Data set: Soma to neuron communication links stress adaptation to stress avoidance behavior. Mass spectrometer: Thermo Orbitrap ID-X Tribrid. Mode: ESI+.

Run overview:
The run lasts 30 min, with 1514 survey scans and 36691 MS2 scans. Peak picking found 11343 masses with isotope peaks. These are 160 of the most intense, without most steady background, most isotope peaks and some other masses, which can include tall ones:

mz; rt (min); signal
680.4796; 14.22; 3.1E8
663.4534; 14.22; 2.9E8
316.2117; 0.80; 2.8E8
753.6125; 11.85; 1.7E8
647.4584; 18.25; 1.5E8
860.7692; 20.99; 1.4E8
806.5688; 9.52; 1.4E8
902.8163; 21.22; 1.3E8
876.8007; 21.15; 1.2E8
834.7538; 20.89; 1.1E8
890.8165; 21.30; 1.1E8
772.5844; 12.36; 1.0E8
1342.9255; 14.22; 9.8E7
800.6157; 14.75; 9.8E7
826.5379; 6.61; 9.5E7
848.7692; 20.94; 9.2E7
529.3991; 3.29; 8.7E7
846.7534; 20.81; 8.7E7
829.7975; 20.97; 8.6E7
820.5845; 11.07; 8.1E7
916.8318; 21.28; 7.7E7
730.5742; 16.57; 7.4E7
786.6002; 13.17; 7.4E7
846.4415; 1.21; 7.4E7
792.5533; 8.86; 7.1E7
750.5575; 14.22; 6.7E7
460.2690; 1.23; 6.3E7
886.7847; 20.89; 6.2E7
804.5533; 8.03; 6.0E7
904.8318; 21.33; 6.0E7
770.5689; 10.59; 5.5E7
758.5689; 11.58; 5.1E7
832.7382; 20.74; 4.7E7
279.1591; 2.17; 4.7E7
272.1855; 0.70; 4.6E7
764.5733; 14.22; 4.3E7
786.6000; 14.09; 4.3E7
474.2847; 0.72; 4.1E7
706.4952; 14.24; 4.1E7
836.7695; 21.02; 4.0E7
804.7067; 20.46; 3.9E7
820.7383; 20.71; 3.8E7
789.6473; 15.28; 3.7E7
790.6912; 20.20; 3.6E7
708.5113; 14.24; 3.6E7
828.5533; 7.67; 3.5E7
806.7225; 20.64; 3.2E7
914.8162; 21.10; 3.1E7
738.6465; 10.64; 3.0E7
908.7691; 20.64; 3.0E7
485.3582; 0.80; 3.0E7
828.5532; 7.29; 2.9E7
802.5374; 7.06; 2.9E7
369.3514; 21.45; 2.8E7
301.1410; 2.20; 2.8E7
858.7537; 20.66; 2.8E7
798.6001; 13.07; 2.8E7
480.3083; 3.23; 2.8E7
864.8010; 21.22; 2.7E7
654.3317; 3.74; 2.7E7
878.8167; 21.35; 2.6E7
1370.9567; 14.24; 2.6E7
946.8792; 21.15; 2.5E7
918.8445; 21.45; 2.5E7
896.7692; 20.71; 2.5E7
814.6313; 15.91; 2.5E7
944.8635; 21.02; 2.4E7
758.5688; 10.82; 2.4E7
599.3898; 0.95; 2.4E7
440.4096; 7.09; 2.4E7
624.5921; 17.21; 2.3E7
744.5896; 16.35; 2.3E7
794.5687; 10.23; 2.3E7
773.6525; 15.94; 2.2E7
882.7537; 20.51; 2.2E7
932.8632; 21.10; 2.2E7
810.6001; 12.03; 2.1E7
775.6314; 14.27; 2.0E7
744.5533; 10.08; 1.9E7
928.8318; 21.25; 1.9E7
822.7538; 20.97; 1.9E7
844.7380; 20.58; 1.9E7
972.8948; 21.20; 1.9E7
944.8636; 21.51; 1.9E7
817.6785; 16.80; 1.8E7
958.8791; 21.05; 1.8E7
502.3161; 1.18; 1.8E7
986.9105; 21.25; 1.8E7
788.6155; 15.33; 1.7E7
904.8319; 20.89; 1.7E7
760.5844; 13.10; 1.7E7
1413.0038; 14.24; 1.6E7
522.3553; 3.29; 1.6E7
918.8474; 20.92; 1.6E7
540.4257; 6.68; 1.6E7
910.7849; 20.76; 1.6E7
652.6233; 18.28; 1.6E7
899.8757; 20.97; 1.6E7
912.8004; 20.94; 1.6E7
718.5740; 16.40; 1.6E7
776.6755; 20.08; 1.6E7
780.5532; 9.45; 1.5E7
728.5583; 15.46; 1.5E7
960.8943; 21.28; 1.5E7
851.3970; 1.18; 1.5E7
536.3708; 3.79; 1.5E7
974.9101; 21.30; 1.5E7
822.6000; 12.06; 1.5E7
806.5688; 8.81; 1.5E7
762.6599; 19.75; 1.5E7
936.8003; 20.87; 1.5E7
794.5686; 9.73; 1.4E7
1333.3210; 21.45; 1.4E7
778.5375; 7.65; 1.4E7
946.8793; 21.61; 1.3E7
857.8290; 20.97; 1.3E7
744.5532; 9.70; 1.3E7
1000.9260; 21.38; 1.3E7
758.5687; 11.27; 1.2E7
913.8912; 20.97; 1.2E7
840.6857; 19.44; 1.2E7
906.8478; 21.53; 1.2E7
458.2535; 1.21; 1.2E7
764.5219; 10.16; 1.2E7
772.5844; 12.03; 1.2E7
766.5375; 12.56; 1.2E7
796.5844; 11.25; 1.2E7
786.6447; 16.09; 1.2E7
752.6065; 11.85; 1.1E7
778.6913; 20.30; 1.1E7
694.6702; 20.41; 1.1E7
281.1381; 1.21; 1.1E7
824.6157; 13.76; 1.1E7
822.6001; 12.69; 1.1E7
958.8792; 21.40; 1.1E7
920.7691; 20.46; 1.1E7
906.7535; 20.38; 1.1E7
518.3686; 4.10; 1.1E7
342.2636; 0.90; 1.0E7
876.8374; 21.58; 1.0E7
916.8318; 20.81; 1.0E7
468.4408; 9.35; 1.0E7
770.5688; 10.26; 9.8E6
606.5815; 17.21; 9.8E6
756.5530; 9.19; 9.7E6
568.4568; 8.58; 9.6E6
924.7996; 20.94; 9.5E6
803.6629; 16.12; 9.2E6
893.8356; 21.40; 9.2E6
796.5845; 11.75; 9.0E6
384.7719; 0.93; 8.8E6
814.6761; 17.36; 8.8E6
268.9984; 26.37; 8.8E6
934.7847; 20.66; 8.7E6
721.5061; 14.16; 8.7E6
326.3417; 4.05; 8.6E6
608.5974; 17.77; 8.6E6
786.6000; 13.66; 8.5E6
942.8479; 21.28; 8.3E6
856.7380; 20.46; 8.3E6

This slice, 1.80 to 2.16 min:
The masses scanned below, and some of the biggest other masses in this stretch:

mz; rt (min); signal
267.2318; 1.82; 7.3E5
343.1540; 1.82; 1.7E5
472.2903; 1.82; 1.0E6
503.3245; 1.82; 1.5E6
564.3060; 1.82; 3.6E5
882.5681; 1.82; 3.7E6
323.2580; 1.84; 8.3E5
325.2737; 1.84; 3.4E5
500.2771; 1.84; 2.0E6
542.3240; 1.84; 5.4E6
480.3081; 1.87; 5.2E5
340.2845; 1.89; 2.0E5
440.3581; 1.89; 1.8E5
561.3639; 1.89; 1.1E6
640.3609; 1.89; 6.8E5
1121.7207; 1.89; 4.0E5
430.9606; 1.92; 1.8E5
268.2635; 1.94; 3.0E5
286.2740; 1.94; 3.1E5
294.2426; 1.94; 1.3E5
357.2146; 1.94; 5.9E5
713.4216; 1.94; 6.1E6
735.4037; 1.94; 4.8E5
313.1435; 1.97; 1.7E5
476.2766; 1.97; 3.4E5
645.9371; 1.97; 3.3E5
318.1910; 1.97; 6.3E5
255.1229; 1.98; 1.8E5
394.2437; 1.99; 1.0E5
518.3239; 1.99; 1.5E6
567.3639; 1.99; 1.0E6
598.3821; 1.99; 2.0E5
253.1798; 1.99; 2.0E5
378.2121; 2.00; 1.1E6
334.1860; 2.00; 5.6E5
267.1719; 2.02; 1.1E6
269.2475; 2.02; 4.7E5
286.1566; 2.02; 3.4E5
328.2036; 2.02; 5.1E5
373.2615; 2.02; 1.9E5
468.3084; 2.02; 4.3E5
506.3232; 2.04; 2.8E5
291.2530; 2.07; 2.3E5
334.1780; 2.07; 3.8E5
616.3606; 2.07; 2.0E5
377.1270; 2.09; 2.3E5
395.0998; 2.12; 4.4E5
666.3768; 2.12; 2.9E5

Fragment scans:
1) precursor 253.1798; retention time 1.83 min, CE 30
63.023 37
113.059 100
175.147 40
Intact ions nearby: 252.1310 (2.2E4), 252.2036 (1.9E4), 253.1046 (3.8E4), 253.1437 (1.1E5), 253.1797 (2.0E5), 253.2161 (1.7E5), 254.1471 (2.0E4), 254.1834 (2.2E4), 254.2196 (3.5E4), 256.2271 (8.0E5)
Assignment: Ion formula C15H25O3+; adduct and structure open.
Peak formulas, by exact mass:
- 63.023 C5H3+ (loss of C10H22O3)
- 113.059 C6H9O2+ (loss of C9H16O)
- 175.147 C13H19+ (loss of C2H6O3)

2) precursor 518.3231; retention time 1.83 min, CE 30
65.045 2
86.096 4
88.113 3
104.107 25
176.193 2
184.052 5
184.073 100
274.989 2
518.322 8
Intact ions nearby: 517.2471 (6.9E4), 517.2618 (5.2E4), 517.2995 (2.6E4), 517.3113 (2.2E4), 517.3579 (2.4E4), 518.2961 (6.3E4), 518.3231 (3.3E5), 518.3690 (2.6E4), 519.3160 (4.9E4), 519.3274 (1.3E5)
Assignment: Fragments are those of a lysophosphatidylcholine. Mass fits LPC 18:3, C26H48NO7P, as [M+H]+. The chain is known only by its carbons and double bonds.
Peak formulas, by exact mass:
- 104.107 C5H14NO+
- 184.073 C5H15NO4P+
- 518.322 precursor

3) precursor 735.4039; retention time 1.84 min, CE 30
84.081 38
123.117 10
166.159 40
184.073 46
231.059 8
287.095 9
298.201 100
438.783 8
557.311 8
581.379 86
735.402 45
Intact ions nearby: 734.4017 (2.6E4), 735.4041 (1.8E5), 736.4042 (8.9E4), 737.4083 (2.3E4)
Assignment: Fragments with one fitting formula: 166.159 C11H20N+, 123.117 C9H15+, 84.081 C5H10N+.

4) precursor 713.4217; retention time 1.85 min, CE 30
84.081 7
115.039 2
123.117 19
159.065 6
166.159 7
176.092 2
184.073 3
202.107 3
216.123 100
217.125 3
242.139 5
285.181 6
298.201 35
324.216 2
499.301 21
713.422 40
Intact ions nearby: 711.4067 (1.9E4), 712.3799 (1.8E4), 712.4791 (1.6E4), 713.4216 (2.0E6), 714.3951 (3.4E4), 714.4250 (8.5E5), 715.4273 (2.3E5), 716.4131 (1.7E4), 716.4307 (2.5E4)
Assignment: Ion formula probably C36H61N2O12+.
Peak formulas, by exact mass:
- 84.081 C5H10N+
- 123.117 C9H15+
- 159.065 C7H11O4+
- 166.159 C11H20N+
- 216.123 C10H18NO4+
- 242.139 C12H20NO4+
- 285.181 C14H25N2O4+
- 298.201 C16H28NO4+
- 499.301 C25H43N2O8+
- 713.422 precursor

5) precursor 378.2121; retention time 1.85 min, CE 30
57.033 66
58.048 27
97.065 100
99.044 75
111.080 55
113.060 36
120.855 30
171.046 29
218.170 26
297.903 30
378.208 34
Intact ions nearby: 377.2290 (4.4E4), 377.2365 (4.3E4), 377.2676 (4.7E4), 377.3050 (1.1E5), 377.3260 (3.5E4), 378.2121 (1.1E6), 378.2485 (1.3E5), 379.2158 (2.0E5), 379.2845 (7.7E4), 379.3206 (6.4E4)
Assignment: Likely formula C17H28O8 ([M+NH4]+, ion C17H32NO8+). This scan alone may not settle the call.
Ranked candidates for C17H28O8 [M+NH4]+:
- C(OCC(COCC1CO1)(COCC1CO1)COCC1CO1)C1CO1: 34%
- CCC(=O)OCC(COC(=O)CC)(COC(=O)CC)COC(=O)CC: 5%
- other: 61%
Peak formulas, by exact mass:
- 57.033 C3H5O+
- 97.065 C6H9O+
- 99.044 C5H7O2+
- 111.080 C7H11O+
- 113.060 C6H9O2+
- 378.208 precursor

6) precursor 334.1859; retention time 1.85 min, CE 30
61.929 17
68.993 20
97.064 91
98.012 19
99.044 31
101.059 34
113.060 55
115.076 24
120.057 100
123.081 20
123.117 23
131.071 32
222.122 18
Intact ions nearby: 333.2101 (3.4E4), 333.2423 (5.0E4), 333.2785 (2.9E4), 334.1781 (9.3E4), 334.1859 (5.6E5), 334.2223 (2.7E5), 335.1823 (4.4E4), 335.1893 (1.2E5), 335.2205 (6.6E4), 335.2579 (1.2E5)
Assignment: Likely formula C15H24O7 ([M+NH4]+, ion C15H28NO7+). This scan alone may not settle the call.
Peak formulas, by exact mass:
- 97.064 C6H9O+
- 99.044 C5H7O2+
- 101.059 C5H9O2+
- 113.060 C6H9O2+
- 120.057 C8H8O+•
- 123.081 C8H11O+
- 123.117 C9H15+
- 131.071 C6H11O3+

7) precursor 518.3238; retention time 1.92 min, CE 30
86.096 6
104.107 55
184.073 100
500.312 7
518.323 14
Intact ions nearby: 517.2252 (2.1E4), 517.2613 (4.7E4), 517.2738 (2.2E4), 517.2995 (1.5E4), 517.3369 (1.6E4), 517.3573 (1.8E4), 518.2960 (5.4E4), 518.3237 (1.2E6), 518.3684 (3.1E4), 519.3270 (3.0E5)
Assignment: [M+H]+ of LPC 18:3, C26H48NO7P (rule-based lipid annotation).
Peak formulas, by exact mass:
- 86.096 C5H12N+
- 104.107 C5H14NO+
- 184.073 C5H15NO4P+
- 500.312 C26H47NO6P+ (loss of H2O)
- 518.323 precursor

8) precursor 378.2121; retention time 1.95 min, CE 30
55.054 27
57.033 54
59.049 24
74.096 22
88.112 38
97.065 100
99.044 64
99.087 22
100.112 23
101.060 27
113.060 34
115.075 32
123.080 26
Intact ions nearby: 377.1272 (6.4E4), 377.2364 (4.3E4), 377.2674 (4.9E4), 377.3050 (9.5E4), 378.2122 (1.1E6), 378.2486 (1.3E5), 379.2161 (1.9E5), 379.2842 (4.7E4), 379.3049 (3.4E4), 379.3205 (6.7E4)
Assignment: Ion formula C17H32NO8+; adduct and structure open.
Peak formulas, by exact mass:
- 55.054 C4H7+
- 57.033 C3H5O+
- 59.049 C3H7O+
- 97.065 C6H9O+
- 99.044 C5H7O2+
- 101.060 C5H9O2+
- 113.060 C6H9O2+
- 115.075 C6H11O2+
- 123.080 C8H11O+

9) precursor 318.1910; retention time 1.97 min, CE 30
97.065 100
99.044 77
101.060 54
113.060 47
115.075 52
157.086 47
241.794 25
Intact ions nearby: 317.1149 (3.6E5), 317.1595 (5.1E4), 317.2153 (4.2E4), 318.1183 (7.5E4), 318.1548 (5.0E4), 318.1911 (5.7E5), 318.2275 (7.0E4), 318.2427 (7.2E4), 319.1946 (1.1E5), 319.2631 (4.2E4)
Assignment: Likely formula C15H24O6 ([M+NH4]+, ion C15H28NO6+).
Peak formulas, by exact mass:
- 97.065 C6H9O+
- 99.044 C5H7O2+
- 101.060 C5H9O2+
- 113.060 C6H9O2+
- 115.075 C6H11O2+
- 157.086 C8H13O3+ (loss of C7H15NO3)

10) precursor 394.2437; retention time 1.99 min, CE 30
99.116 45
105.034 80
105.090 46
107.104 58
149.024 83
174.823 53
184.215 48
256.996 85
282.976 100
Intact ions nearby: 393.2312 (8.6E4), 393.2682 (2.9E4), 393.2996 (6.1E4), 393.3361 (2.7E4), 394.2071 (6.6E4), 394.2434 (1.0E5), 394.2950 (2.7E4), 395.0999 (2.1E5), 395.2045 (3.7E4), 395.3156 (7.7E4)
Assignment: Ion formula probably C18H36NO8+. Another ion of the same compound would help confirm this. Some main peaks are unassigned, so the spectrum may be mixed. The spectrum may be mixed.

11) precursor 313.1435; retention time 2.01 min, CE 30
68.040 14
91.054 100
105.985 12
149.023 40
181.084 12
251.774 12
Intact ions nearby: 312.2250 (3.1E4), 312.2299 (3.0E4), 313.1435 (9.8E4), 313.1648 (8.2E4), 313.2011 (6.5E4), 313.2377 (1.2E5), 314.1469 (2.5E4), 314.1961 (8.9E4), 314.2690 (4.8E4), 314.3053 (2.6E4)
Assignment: Likely Benzyl butyl phthalate, CCCCOC(=O)c1ccccc1C(=O)OCc1ccccc1 or a close isomer (C19H20O4, [M+H]+). Likely class: Benzene and substituted derivatives. The spectrum may be mixed.
Peak formulas, by exact mass:
- 91.054 C7H7+
- 149.023 C8H5O3+ (loss of C11H16O)

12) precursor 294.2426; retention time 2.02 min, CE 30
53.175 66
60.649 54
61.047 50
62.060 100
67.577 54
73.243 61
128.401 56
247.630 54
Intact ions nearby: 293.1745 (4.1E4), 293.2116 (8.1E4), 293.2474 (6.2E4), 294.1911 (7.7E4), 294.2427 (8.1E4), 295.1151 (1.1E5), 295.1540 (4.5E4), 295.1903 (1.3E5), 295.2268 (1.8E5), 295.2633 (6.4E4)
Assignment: Ion formula probably C18H32NO2+. This scan alone may not settle the call. Some main peaks are unassigned, so the spectrum may be mixed. The spectrum may be mixed.

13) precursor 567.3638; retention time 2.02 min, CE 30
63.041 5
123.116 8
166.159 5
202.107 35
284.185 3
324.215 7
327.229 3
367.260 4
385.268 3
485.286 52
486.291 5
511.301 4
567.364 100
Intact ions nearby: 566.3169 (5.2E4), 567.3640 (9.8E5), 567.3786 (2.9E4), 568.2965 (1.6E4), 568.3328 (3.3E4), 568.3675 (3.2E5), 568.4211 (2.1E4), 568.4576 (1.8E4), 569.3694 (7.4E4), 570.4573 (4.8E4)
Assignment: Likely formula C30H50N2O8 ([M+H]+, ion C30H51N2O8+).
Peak formulas, by exact mass:
- 123.116 C9H15+
- 166.159 C11H20N+
- 202.107 C9H16NO4+
- 284.185 C15H26NO4+
- 324.215 C18H30NO4+
- 485.286 C24H41N2O8+ (loss of C6H10)
- 511.301 C26H43N2O8+ (loss of C4H8)
- 567.364 precursor

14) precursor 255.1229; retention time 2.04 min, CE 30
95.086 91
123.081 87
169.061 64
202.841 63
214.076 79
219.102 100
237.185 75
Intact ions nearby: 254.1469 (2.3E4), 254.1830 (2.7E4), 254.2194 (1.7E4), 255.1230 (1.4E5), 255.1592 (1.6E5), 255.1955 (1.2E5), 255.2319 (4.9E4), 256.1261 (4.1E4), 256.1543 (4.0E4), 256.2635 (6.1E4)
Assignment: Ion formula probably C13H19O5+. This scan alone may not settle the call. Some main peaks are unassigned, so the spectrum may be mixed. The spectrum may be mixed.

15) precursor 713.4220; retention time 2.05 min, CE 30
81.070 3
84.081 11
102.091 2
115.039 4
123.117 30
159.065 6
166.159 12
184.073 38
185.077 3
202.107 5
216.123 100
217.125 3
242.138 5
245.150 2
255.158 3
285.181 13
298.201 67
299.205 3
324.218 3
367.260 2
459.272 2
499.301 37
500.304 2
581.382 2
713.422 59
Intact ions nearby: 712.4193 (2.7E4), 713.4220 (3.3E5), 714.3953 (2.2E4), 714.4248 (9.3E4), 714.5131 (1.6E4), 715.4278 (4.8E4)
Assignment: Fragments with one fitting formula: 166.159 C11H20N+, 159.065 C7H11O4+, 123.117 C9H15+, 84.081 C5H10N+. Ranked ion formulas (unconfirmed): C36H61N2O12+, score 0.41.

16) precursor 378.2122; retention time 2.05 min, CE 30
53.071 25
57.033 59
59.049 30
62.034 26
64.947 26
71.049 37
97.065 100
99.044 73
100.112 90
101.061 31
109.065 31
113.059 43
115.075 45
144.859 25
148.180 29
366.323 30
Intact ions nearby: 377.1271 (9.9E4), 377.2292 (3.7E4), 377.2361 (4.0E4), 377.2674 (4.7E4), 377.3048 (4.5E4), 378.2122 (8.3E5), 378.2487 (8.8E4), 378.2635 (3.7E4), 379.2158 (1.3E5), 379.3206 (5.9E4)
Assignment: Ion formula C17H32NO8+; adduct and structure open. This scan alone may not settle the call.
Peak formulas, by exact mass:
- 57.033 C3H5O+
- 59.049 C3H7O+
- 71.049 C4H7O+
- 97.065 C6H9O+
- 99.044 C5H7O2+
- 109.065 C7H9O+
- 113.059 C6H9O2+
- 115.075 C6H11O2+

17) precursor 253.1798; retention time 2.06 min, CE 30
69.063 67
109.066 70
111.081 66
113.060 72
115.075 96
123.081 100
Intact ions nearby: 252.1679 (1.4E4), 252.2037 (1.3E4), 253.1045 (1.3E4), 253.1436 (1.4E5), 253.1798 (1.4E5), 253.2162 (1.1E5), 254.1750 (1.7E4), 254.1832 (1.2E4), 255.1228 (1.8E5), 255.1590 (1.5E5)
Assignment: Ion formula probably C15H25O3+. The spectrum may be mixed.
Peak formulas, by exact mass:
- 111.081 C7H11O+ (loss of C8H14O2)
- 113.060 C6H9O2+ (loss of C9H16O)
- 115.075 C6H11O2+ (loss of C9H14O)
- 123.081 C8H11O+ (loss of C7H14O2)

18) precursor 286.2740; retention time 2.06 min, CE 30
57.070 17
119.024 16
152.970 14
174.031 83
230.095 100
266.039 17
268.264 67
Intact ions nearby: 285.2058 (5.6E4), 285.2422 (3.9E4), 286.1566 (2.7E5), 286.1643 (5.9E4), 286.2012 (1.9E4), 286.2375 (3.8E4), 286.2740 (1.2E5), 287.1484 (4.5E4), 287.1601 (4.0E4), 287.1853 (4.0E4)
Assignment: Likely formula C17H35NO2 ([M+H]+, ion C17H36NO2+). Some main peaks are unassigned, so the spectrum may be mixed. The spectrum may be mixed.

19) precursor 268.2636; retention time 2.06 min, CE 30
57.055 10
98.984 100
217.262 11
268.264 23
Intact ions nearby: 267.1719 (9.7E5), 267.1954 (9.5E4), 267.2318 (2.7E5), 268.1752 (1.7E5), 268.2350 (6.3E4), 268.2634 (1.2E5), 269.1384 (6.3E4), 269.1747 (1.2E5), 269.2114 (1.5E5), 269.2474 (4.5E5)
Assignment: Ion formula probably C17H34NO+. This scan alone may not settle the call. Some main peaks are unassigned, so the spectrum may be mixed. The spectrum may be mixed.

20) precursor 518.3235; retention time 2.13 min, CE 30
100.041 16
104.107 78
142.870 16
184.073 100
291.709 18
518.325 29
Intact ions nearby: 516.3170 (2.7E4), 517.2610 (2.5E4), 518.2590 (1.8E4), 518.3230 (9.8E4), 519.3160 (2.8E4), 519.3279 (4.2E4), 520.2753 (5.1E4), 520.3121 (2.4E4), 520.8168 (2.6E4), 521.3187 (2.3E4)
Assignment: Lipid: LPC 18:3 (C26H48NO7P, [M+H]+). Double-bond position and branching are not determined.
Peak formulas, by exact mass:
- 104.107 C5H14NO+
- 184.073 C5H15NO4P+
- 518.325 precursor

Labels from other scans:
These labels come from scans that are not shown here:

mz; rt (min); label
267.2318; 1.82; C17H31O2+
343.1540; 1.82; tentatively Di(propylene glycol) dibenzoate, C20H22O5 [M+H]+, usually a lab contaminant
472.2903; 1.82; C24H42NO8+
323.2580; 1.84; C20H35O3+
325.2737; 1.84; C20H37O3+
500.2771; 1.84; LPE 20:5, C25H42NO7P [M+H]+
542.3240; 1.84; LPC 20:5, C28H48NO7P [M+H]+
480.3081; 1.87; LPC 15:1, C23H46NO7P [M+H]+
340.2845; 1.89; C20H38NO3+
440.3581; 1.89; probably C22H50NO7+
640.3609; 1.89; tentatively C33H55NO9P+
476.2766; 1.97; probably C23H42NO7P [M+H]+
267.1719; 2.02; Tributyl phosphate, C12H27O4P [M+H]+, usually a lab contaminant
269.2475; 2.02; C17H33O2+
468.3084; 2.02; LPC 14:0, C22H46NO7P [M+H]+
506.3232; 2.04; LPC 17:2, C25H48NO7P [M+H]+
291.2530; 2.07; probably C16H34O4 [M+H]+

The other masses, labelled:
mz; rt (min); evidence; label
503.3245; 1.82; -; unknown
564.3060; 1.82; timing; probably [M+Na]+ of the molecule that gives 542.3240 (LPC 20:5)
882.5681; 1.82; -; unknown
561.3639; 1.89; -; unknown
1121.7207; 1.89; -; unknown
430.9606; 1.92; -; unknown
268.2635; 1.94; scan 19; tentatively C17H34NO+ (the spectrum may be mixed)
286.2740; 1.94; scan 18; probably C17H35NO2 [M+H]+ (the spectrum may be mixed)
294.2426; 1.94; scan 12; tentatively C18H32NO2+ (the spectrum may be mixed)
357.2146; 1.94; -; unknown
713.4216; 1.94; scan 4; tentatively C36H61N2O12+
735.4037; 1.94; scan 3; unknown
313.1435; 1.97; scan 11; likely Benzyl butyl phthalate or an isomer, C19H20O4 [M+H]+ (the spectrum may be mixed), usually a lab contaminant
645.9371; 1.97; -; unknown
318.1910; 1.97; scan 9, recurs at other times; probably C15H24O6 [M+NH4]+ (perhaps background, or a peak's tail)
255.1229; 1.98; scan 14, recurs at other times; tentatively C13H19O5+ (the spectrum may be mixed) (perhaps background, or a peak's tail)
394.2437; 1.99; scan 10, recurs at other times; tentatively C18H36NO8+ (the spectrum may be mixed) (perhaps background, or a peak's tail)
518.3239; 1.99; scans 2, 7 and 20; LPC 18:3, C26H48NO7P [M+H]+
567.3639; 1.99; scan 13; probably C30H50N2O8 [M+H]+
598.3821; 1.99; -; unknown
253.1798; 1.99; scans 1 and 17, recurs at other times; C15H25O3+ (perhaps background, or a peak's tail)
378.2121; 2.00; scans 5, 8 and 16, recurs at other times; probably C17H28O8 [M+NH4]+ (perhaps background, or a peak's tail)
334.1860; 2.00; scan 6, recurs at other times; probably C15H24O7 [M+NH4]+ (perhaps background, or a peak's tail)
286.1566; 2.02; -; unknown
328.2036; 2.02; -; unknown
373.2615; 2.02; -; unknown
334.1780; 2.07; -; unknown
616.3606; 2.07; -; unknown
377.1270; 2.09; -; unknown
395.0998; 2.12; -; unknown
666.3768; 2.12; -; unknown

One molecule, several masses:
- At 1.84 min, 2 masses probably come from one molecule, LPC 20:5 (C28H48NO7P): 542.3240 [M+H]+ and 564.3060 [M+Na]+.